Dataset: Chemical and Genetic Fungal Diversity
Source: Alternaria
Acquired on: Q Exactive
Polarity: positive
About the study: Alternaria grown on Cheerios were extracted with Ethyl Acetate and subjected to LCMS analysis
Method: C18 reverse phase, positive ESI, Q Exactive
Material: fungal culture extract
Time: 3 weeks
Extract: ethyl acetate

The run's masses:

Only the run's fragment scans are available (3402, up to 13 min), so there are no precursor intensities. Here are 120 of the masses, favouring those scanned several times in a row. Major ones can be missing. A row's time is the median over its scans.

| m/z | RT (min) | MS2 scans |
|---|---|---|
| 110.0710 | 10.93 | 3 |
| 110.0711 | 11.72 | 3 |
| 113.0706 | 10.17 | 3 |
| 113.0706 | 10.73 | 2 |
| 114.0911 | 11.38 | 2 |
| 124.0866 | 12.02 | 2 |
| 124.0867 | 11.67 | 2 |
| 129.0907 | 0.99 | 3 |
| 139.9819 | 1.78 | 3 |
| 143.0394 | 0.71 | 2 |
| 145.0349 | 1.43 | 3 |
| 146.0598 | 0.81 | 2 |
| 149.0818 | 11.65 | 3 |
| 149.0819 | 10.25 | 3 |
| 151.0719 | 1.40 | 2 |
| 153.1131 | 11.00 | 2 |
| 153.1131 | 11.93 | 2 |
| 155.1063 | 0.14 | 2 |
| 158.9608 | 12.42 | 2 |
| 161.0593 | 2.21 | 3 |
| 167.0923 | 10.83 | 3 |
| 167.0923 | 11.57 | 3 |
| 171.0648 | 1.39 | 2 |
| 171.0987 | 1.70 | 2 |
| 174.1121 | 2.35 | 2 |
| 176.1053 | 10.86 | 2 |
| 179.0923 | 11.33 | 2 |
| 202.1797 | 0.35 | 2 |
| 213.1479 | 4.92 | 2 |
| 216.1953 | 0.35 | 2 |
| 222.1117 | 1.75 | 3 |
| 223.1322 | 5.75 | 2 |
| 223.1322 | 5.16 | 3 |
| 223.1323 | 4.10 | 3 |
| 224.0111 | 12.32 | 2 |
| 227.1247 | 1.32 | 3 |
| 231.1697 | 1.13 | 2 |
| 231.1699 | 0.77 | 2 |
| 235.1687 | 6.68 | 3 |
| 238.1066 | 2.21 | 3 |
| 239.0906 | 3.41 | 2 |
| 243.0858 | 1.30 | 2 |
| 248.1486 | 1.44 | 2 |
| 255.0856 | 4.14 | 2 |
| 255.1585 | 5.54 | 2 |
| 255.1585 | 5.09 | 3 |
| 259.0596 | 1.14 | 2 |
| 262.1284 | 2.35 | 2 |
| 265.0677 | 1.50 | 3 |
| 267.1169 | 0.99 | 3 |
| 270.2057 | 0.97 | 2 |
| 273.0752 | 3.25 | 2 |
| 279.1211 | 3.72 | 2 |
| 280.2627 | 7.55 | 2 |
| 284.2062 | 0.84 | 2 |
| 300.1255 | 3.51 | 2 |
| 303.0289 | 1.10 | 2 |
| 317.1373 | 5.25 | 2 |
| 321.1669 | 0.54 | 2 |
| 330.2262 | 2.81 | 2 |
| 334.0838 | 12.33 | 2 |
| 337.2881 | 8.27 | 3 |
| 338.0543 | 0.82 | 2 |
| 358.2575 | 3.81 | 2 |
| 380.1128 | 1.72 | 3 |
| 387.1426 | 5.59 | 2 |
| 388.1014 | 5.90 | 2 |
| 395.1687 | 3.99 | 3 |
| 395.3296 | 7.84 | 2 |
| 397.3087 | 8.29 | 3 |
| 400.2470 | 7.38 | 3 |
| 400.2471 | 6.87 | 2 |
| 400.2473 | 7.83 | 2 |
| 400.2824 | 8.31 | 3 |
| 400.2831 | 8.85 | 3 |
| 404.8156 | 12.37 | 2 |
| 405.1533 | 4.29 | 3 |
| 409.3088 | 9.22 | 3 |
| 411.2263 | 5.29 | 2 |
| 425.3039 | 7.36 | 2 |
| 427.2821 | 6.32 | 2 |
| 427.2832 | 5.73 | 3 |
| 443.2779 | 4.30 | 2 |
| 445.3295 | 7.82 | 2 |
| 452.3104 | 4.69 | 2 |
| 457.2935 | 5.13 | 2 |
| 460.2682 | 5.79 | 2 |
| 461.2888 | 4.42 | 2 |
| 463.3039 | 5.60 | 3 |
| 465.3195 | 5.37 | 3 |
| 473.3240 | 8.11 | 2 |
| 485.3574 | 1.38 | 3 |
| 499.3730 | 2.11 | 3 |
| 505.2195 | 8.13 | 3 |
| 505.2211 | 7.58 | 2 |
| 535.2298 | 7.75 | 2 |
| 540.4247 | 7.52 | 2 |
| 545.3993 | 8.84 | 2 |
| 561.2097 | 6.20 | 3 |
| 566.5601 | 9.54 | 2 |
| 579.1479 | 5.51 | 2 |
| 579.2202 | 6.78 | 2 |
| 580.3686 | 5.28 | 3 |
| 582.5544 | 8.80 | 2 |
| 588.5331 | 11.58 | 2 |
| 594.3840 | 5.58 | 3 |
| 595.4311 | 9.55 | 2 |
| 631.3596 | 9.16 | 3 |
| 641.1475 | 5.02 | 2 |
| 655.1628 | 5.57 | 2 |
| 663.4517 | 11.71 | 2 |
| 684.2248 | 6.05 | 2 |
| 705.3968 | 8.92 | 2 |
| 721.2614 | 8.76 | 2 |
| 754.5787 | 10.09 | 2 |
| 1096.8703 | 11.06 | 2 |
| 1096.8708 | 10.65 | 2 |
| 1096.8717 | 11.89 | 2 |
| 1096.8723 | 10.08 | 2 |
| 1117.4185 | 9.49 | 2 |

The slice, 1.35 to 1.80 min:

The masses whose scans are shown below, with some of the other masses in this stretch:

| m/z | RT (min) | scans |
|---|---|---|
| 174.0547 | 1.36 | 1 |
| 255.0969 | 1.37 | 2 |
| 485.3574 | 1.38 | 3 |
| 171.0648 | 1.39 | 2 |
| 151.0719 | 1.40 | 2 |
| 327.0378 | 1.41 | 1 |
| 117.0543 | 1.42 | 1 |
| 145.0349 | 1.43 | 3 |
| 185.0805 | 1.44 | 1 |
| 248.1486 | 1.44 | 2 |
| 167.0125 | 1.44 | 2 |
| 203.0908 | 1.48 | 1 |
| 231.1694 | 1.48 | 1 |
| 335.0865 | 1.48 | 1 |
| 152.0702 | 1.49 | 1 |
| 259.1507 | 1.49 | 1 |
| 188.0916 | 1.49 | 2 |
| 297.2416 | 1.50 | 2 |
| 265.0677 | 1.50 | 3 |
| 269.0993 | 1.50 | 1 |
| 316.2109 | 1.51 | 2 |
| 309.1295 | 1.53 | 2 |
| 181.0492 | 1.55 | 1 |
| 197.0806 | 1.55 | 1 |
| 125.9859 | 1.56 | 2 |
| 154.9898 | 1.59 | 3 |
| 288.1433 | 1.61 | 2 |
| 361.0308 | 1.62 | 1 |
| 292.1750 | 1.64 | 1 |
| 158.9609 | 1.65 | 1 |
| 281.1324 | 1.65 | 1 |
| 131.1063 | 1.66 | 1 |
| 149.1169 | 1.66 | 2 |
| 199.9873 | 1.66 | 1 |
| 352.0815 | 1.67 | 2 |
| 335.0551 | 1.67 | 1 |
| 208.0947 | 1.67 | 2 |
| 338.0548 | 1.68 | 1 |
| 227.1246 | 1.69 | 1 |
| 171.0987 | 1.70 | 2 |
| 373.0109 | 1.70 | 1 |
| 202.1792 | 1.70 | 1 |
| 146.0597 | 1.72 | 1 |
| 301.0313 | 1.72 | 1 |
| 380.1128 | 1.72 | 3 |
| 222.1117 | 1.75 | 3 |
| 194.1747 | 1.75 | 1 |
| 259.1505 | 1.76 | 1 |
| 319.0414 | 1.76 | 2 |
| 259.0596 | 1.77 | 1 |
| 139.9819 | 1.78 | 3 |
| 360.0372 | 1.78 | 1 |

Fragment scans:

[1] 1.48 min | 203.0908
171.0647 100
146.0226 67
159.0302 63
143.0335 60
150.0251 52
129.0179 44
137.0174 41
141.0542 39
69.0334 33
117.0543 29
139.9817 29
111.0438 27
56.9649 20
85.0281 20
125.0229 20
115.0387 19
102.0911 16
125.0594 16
Likely formula C9H14O5 ([M+H]+, ion C9H15O5+). Confidence 0.72.
Peak assignments: 69.0334 = C4H5O+ | 85.0281 = C4H5O2+ | 111.0438 = C6H7O2+ | 115.0387 = C5H7O3+ | 117.0543 = C5H9O3+ | 125.0229 = C6H5O3+ | 125.0594 = C7H9O2+ | 129.0179 = C5H5O4+ | 141.0542 = C7H9O3+ | 143.0335 = C6H7O4+ | 171.0647 = C8H11O4+

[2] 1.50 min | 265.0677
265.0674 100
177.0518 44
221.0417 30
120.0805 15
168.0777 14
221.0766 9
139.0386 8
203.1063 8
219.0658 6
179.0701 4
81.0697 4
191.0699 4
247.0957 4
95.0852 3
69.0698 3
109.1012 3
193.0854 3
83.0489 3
Small ions: 139.0386 C7H7O3+, 109.1012 C8H13+, 95.0852 C7H11+, 83.0489 C5H7O+, 81.0697 C6H9+, 69.0698 C5H9+.

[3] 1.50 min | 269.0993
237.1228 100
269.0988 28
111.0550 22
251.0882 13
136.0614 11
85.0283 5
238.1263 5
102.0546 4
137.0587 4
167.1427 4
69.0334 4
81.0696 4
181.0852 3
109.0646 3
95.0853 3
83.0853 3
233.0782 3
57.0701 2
Best ion formula, uncertain: C11H18NaO6+. Another ion of the same compound would help confirm this. Some main peaks are unassigned, so the spectrum may be mixed.

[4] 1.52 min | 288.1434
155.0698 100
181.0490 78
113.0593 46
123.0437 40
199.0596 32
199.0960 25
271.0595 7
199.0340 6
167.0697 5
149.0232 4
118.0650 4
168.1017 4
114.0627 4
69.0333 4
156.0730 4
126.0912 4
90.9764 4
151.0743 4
Best ion formula, uncertain: C13H22NO6+. Another ion of the same compound would help confirm this. Confidence 0.51.
Peak assignments: 113.0593 = C6H9O2+ | 118.0650 = C8H8N+ | 123.0437 = C7H7O2+ | 149.0232 = C8H5O3+ | 155.0698 = C8H11O3+ | 167.0697 = C9H11O3+ | 168.1017 = C9H14NO2+ | 199.0596 = C9H11O5+ | 199.0960 = C10H15O4+

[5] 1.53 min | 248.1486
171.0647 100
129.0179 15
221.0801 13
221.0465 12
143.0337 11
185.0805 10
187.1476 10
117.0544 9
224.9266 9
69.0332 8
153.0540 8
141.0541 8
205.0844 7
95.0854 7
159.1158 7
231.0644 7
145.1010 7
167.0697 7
Likely formula C11H18O5 ([M+NH4]+, ion C11H22NO5+). Confidence 0.76.
Peak assignments: 69.0332 = C4H5O+ | 95.0854 = C7H11+ | 117.0544 = C5H9O3+ | 129.0179 = C5H5O4+ | 153.0540 = C8H9O3+ | 167.0697 = C9H11O3+ | 171.0647 = C8H11O4+ | 185.0805 = C9H13O4+

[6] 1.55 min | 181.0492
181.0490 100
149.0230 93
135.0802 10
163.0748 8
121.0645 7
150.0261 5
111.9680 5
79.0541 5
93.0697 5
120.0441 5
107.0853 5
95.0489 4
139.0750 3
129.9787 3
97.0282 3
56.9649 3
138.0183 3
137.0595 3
Ion formula C9H9O4+; adduct and structure open. May be an in-source fragment. Confidence 0.92.
Peak assignments: 79.0541 = C6H7+ | 93.0697 = C7H9+ | 95.0489 = C6H7O+ | 149.0230 = C8H5O3+ | 181.0490 = C9H9O4+ (precursor)

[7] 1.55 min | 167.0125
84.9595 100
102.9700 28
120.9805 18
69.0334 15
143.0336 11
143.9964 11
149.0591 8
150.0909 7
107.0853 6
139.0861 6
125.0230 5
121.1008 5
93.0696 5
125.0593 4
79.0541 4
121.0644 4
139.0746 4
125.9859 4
Reads as inorganic or metal-containing ion. This scan alone may not settle the call. Confidence 0.78.

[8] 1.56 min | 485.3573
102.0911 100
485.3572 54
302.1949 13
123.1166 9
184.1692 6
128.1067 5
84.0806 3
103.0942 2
Likely CC1(C)CC(OC(=O)CCC(=O)OC2CC(C)(C)N(CCO)C(C)(C)C2)CC(C)(C)N1CCO (C26H48N2O6, [M+H]+). Confidence 0.72. Class: Piperidines.
Chance of each structure for C26H48N2O6 [M+H]+: CC1(C)CC(OC(=O)CCC(=O)OC2CC(C)(C)N(CCO)C(C)(C)C2)CC(C)(C)N1CCO: 0.72 | CCON1C(C)(C)CC(OC(=O)CCC(=O)OC2CC(C)(C)N(OCC)C(C)(C)C2)CC1(C)C: 0.04 | not listed: 0.24
Peak assignments: 102.0911 = C5H12NO+ | 123.1166 = C9H15+ | 128.1067 = C7H14NO+ | 184.1692 = C11H22NO+ from *C1CC(C)(C)N(CCO)C(C)(C)C1 | 302.1949 = C15H28NO5+ from *OC(=O)CCC(=O)OC1CC(C)(C)N(CCO)C(C)(C)C1 | 485.3572 = C26H49N2O6+ (precursor)

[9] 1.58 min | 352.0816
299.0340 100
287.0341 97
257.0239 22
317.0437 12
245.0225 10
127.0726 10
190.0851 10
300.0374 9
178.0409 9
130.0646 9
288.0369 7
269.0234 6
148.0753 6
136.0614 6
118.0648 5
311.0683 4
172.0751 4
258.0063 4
[M+NH4]+ of C13H16Cl2N2O4; best candidate, uncertain: CC(=O)Nc1ccc(C(O)C(CO)NC(=O)C(Cl)Cl)cc1. Confidence 0.67. Class: Benzene and substituted derivatives.
Chance of each structure for C13H16Cl2N2O4 [M+NH4]+: CC(=O)Nc1ccc(C(O)C(CO)NC(=O)C(Cl)Cl)cc1: 0.67 | CC(=O)Nc1cccc(C(O)C(CO)NC(=O)C(Cl)Cl)c1 (in silico): 0.03 | not listed: 0.30
Peak assignments: 118.0648 = C8H8N+ | 130.0646 = C9H8N+ | 148.0753 = C9H10NO+ | 178.0409 = C10H9ClN+ | 190.0851 = C11H12NO2+ | 257.0239 = C11H11Cl2N2O+ | 269.0234 = C12H11Cl2N2O+ | 287.0341 = C12H13Cl2N2O2+ | 299.0340 = C13H13Cl2N2O2+ | 317.0437 = C13H15Cl2N2O3+

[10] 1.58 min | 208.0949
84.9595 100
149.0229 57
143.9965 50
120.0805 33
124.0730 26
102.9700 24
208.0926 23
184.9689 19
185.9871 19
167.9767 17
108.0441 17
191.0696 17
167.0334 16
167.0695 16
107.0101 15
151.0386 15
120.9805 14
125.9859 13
Mass differences fit NH3 to 191.0696. Small ions: 120.0805 C8H10N+, 108.0441 C6H6NO+. Commonly read as 120.0805 (phenylalanine immonium), though other structures fit.

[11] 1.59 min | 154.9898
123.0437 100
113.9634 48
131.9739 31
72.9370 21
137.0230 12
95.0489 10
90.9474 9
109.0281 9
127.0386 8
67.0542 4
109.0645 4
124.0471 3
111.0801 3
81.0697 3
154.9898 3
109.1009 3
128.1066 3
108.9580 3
Likely iron adduct ion: FeC4H7N2O+. Confidence 0.90.

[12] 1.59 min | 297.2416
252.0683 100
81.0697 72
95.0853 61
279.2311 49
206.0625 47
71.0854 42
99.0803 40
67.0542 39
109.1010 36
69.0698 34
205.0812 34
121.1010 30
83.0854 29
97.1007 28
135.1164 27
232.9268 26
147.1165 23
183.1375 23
Ion formula C18H33O3+; adduct and structure open. Confidence 1.00.
Peak assignments: 67.0542 = C5H7+ | 69.0698 = C5H9+ | 71.0854 = C5H11+ | 81.0697 = C6H9+ | 83.0854 = C6H11+ | 95.0853 = C7H11+ | 97.1007 = C7H13+ | 99.0803 = C6H11O+ | 109.1010 = C8H13+ | 121.1010 = C9H13+ | 135.1164 = C10H15+ | 147.1165 = C11H15+ | 183.1375 = C11H19O2+ | 279.2311 = C18H31O2+

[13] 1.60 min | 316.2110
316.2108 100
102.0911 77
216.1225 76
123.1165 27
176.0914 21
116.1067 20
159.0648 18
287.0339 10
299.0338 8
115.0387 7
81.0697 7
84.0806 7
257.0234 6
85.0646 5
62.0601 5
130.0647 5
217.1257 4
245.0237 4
[M+H]+ of C16H29NO5; best candidate, uncertain: COC(=O)CCC(=O)OCCN1C(C)(C)CC(O)CC1(C)C. Confidence 0.59. Class: Fatty Acyls.
Chance of each structure for C16H29NO5 [M+H]+: COC(=O)CCC(=O)OCCN1C(C)(C)CC(O)CC1(C)C: 0.59 | C=C(CC(=O)OC)OOCCN1C(C)(C)CC(O)CC1(C)C: 0.07 | COC(=O)CCC(=O)OCCN1C(C)(C)CCC(O)C1(C)C: 0.05 | not listed: 0.29
Peak assignments: 62.0601 = C2H8NO+ | 81.0697 = C6H9+ | 84.0806 = C5H10N+ | 85.0646 = C5H9O+ | 102.0911 = C5H12NO+ | 115.0387 = C5H7O3+ | 116.1067 = C6H14NO+ | 123.1165 = C9H15+ | 130.0647 = C9H8N+ | 159.0648 = C7H11O4+ | 176.0914 = C7H14NO4+ | 216.1225 = C10H18NO4+ | 316.2108 = C16H30NO5+ (precursor)

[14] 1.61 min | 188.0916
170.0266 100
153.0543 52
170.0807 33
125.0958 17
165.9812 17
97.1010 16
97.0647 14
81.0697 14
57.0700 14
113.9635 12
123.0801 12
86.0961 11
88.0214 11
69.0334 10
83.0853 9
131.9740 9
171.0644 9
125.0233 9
Best ion formula, uncertain: C8H14NO4+.

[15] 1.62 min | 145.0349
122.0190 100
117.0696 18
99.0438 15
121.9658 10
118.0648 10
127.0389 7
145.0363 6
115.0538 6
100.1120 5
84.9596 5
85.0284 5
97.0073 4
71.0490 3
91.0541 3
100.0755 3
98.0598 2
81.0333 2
Small ions: 99.0438 C5H7O2+.

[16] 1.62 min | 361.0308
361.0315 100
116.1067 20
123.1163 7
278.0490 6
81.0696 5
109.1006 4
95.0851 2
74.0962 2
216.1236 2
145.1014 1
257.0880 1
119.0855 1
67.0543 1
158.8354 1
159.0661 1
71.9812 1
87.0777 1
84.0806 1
Best ion formula, uncertain: C15H14KO8+. Another ion of the same compound would help confirm this.

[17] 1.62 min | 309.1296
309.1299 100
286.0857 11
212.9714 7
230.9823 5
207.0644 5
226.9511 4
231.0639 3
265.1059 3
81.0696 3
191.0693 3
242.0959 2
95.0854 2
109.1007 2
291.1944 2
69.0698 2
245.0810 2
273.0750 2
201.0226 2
Best ion formula, uncertain: C14H22NaO6+. Another ion of the same compound would help confirm this.

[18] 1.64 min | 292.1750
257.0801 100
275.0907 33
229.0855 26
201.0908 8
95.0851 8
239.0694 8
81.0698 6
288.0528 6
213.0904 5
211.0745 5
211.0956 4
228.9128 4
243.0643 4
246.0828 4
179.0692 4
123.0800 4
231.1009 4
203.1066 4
Best ion formula, uncertain: C13H26NO6+. Another ion of the same compound would help confirm this. Some main peaks are unassigned, so the spectrum may be mixed.

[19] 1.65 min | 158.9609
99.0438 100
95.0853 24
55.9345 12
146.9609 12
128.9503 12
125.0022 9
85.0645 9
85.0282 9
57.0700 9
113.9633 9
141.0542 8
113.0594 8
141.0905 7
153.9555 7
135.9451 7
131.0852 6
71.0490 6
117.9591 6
Likely iron adduct ion: FeC3H5NO3+. Confidence 0.97.

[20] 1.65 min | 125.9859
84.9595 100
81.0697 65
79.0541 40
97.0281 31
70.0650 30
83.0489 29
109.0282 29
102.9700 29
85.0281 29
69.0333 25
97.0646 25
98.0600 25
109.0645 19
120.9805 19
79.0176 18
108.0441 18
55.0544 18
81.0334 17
Small ions: 79.0176 C5H3O+.

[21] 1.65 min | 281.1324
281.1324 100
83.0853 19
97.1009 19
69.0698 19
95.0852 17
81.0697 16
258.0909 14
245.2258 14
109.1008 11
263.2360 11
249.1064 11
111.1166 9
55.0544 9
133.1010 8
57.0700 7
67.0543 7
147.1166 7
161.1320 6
Likely formula C9H18N6O3 ([M+Na]+, ion C9H18N6NaO3+). Another ion of the same compound would help confirm this. Confidence 0.73.
Peak assignments: 55.0544 = C4H7+ | 57.0700 = C4H9+ | 67.0543 = C5H7+ | 69.0698 = C5H9+ | 249.1064 = C8H14N6NaO2+ | 281.1324 = C9H18N6NaO3+ (precursor)

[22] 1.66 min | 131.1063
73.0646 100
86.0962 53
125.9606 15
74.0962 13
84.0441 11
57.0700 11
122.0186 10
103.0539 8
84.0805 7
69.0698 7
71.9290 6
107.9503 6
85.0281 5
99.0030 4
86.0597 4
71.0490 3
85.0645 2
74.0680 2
Small ions: 86.0962 C5H12N+, 84.0805 C5H10N+, 74.0962 C4H12N+, 73.0646 C4H9O+, 69.0698 C5H9+, 57.0700 C4H9+. Commonly read as 86.0962 (leucine or isoleucine immonium), though other structures fit.

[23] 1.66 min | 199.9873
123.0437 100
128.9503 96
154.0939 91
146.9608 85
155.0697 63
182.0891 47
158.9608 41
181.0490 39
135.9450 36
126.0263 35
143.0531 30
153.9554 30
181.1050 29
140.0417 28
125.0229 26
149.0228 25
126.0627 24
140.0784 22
Likely iron adduct ion: FeC5H8N2O3+. This scan alone may not settle the call. Confidence 0.93.

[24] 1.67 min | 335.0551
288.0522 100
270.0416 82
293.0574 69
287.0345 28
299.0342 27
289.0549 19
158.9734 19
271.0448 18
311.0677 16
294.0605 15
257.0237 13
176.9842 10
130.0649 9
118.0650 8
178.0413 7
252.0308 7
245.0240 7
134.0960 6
Comes out with scan 9, and together they fit one molecule, C13H16Cl2N2O4, as [M+NH4]+ there and [M+H]+ here. So this ion is probably C13H17Cl2N2O4+.

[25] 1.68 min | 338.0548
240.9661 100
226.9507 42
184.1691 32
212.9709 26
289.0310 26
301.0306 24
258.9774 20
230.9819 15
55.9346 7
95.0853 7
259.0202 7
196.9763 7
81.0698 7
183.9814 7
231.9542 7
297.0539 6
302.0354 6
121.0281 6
Reads as inorganic or metal-containing ion. This scan alone may not settle the call. Confidence 0.78.

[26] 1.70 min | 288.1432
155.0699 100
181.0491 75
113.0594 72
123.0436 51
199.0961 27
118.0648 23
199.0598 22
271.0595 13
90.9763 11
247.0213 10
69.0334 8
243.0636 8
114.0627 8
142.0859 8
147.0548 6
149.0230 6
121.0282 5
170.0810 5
Tentative formulas, best first: C13H22NO6+ 0.32. Small ions: 170.0810 C8H12NO3+, 155.0699 C8H11O3+, 142.0859 C7H12NO2+, 123.0436 C7H7O2+, 118.0648 C8H8N+, 113.0594 C6H9O2+, 69.0334 C4H5O+.

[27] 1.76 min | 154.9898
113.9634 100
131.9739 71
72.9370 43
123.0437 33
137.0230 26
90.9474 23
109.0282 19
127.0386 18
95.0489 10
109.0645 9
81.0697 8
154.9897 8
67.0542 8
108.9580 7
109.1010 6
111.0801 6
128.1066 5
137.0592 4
Likely iron adduct ion: FeC4H7N2O+. Confidence 0.90.

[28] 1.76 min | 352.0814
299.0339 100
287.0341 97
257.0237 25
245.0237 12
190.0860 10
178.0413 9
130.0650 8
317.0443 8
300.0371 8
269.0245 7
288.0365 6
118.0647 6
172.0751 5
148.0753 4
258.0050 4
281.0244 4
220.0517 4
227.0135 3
[M+NH4]+ of C13H16Cl2N2O4; best candidate, uncertain: CC(=O)Nc1ccc(C(O)C(CO)NC(=O)C(Cl)Cl)cc1. Confidence 0.67. Class: Benzene and substituted derivatives.
Chance of each structure for C13H16Cl2N2O4 [M+NH4]+: CC(=O)Nc1ccc(C(O)C(CO)NC(=O)C(Cl)Cl)cc1: 0.67 | CC(=O)Nc1cccc(C(O)C(CO)NC(=O)C(Cl)Cl)c1 (in silico): 0.03 | not listed: 0.30
Peak assignments: 118.0647 = C8H8N+ | 130.0650 = C9H8N+ | 148.0753 = C9H10NO+ | 172.0751 = C11H10NO+ | 178.0413 = C10H9ClN+ | 190.0860 = C11H12NO2+ | 245.0237 = C10H11Cl2N2O+ | 257.0237 = C11H11Cl2N2O+ | 269.0245 = C12H11Cl2N2O+ | 287.0341 = C12H13Cl2N2O2+ | 299.0339 = C13H13Cl2N2O2+ | 317.0443 = C13H15Cl2N2O3+

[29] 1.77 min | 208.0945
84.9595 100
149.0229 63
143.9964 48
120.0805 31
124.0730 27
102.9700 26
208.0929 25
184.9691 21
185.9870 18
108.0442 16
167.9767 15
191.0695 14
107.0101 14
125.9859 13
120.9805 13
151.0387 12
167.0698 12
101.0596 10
Best ion formula, uncertain: C9H15NNaO3+. Another ion of the same compound would help confirm this. Some main peaks are unassigned, so the spectrum may be mixed.

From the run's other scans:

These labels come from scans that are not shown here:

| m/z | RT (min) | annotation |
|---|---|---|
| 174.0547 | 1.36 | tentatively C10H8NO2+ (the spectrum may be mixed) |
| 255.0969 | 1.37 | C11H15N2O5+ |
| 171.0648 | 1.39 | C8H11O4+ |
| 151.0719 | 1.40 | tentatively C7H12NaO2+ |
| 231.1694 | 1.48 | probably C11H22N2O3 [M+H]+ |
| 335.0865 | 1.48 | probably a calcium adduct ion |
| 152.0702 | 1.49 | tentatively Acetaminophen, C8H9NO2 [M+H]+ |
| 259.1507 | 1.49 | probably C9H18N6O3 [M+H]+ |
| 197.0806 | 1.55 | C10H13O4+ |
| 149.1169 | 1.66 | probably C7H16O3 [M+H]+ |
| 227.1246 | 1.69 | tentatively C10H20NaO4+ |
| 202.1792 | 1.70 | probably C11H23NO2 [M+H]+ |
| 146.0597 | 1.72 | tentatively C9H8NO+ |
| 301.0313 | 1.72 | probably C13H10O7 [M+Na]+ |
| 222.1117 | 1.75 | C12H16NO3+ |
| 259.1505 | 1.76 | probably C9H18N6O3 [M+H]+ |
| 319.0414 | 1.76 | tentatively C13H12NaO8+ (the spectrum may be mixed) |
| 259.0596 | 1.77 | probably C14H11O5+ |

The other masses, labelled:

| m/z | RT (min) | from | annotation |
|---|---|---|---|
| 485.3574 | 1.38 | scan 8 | likely CC1(C)CC(OC(=O)CCC(=O)OC2CC(C)(C)N(CCO)C(C)(C)C2)CC(C)(C)N1CCO, C26H48N2O6 [M+H]+, usually a lab contaminant |
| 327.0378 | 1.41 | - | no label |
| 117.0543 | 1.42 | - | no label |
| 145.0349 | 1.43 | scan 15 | no label |
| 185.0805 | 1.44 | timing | probably [M+H-H2O]+ of the molecule that gives 203.0908 (C9H14O5) |
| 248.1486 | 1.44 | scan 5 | probably C11H18O5 [M+NH4]+ |
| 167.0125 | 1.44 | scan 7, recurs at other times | probably an inorganic or metal-containing ion (perhaps background, or a peak's tail) |
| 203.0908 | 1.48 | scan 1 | probably C9H14O5 [M+H]+ |
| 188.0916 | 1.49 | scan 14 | tentatively C8H14NO4+ |
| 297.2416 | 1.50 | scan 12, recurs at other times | C18H33O3+ (perhaps background, or a peak's tail) |
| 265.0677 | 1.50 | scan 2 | no label |
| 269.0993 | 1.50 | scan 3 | tentatively C11H18NaO6+ (the spectrum may be mixed) |
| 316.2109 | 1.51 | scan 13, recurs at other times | tentatively COC(=O)CCC(=O)OCCN1C(C)(C)CC(O)CC1(C)C, C16H29NO5 [M+H]+, usually a lab contaminant (perhaps background, or a peak's tail) |
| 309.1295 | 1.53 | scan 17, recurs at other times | tentatively C14H22NaO6+ (perhaps background, or a peak's tail) |
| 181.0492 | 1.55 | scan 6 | C9H9O4+ |
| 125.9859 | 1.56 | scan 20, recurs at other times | no label (perhaps background, or a peak's tail) |
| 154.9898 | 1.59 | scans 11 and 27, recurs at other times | probably an iron adduct ion (perhaps background, or a peak's tail) |
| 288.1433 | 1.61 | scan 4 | tentatively C13H22NO6+ |
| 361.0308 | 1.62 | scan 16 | tentatively C15H14KO8+ |
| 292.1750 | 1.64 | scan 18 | tentatively C13H26NO6+ (the spectrum may be mixed) |
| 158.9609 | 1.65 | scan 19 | probably an iron adduct ion |
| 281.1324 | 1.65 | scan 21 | probably C9H18N6O3 [M+Na]+ |
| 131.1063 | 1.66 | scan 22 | no label |
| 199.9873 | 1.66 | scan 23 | probably an iron adduct ion |
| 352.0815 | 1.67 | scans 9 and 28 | tentatively CC(=O)Nc1ccc(C(O)C(CO)NC(=O)C(Cl)Cl)cc1, C13H16Cl2N2O4 [M+NH4]+ |
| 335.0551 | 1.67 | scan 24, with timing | probably [M+H]+ of the molecule that gives 352.0815 (tentatively CC(=O)Nc1ccc(C(O)C(CO)NC(=O)C(Cl)Cl)cc1) |
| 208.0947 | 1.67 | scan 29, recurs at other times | tentatively C9H15NNaO3+ (the spectrum may be mixed) (perhaps background, or a peak's tail) |
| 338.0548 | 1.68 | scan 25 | probably an inorganic or metal-containing ion |
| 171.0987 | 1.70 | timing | probably [M+Na]+ of the molecule that gives 149.1169 (C7H16O3) |
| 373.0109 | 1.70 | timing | probably [M+K]+ of the molecule that gives 352.0815 (tentatively CC(=O)Nc1ccc(C(O)C(CO)NC(=O)C(Cl)Cl)cc1) |
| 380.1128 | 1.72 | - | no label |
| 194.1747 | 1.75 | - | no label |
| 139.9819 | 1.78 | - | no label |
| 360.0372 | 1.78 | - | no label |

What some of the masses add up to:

- At 1.48 min, 2 masses probably come from one molecule, C9H14O5: 203.0908 [M+H]+ and 185.0805 [M+H-H2O]+.
- At 1.66 min, 2 masses probably come from one molecule, C7H16O3: 149.1169 [M+H]+ and 171.0987 [M+Na]+.
- At 1.67 min, 3 masses probably come from one molecule, tentatively CC(=O)Nc1ccc(C(O)C(CO)NC(=O)C(Cl)Cl)cc1 (C13H16Cl2N2O4): 352.0815 [M+NH4]+, 335.0551 [M+H]+ and 373.0109 [M+K]+.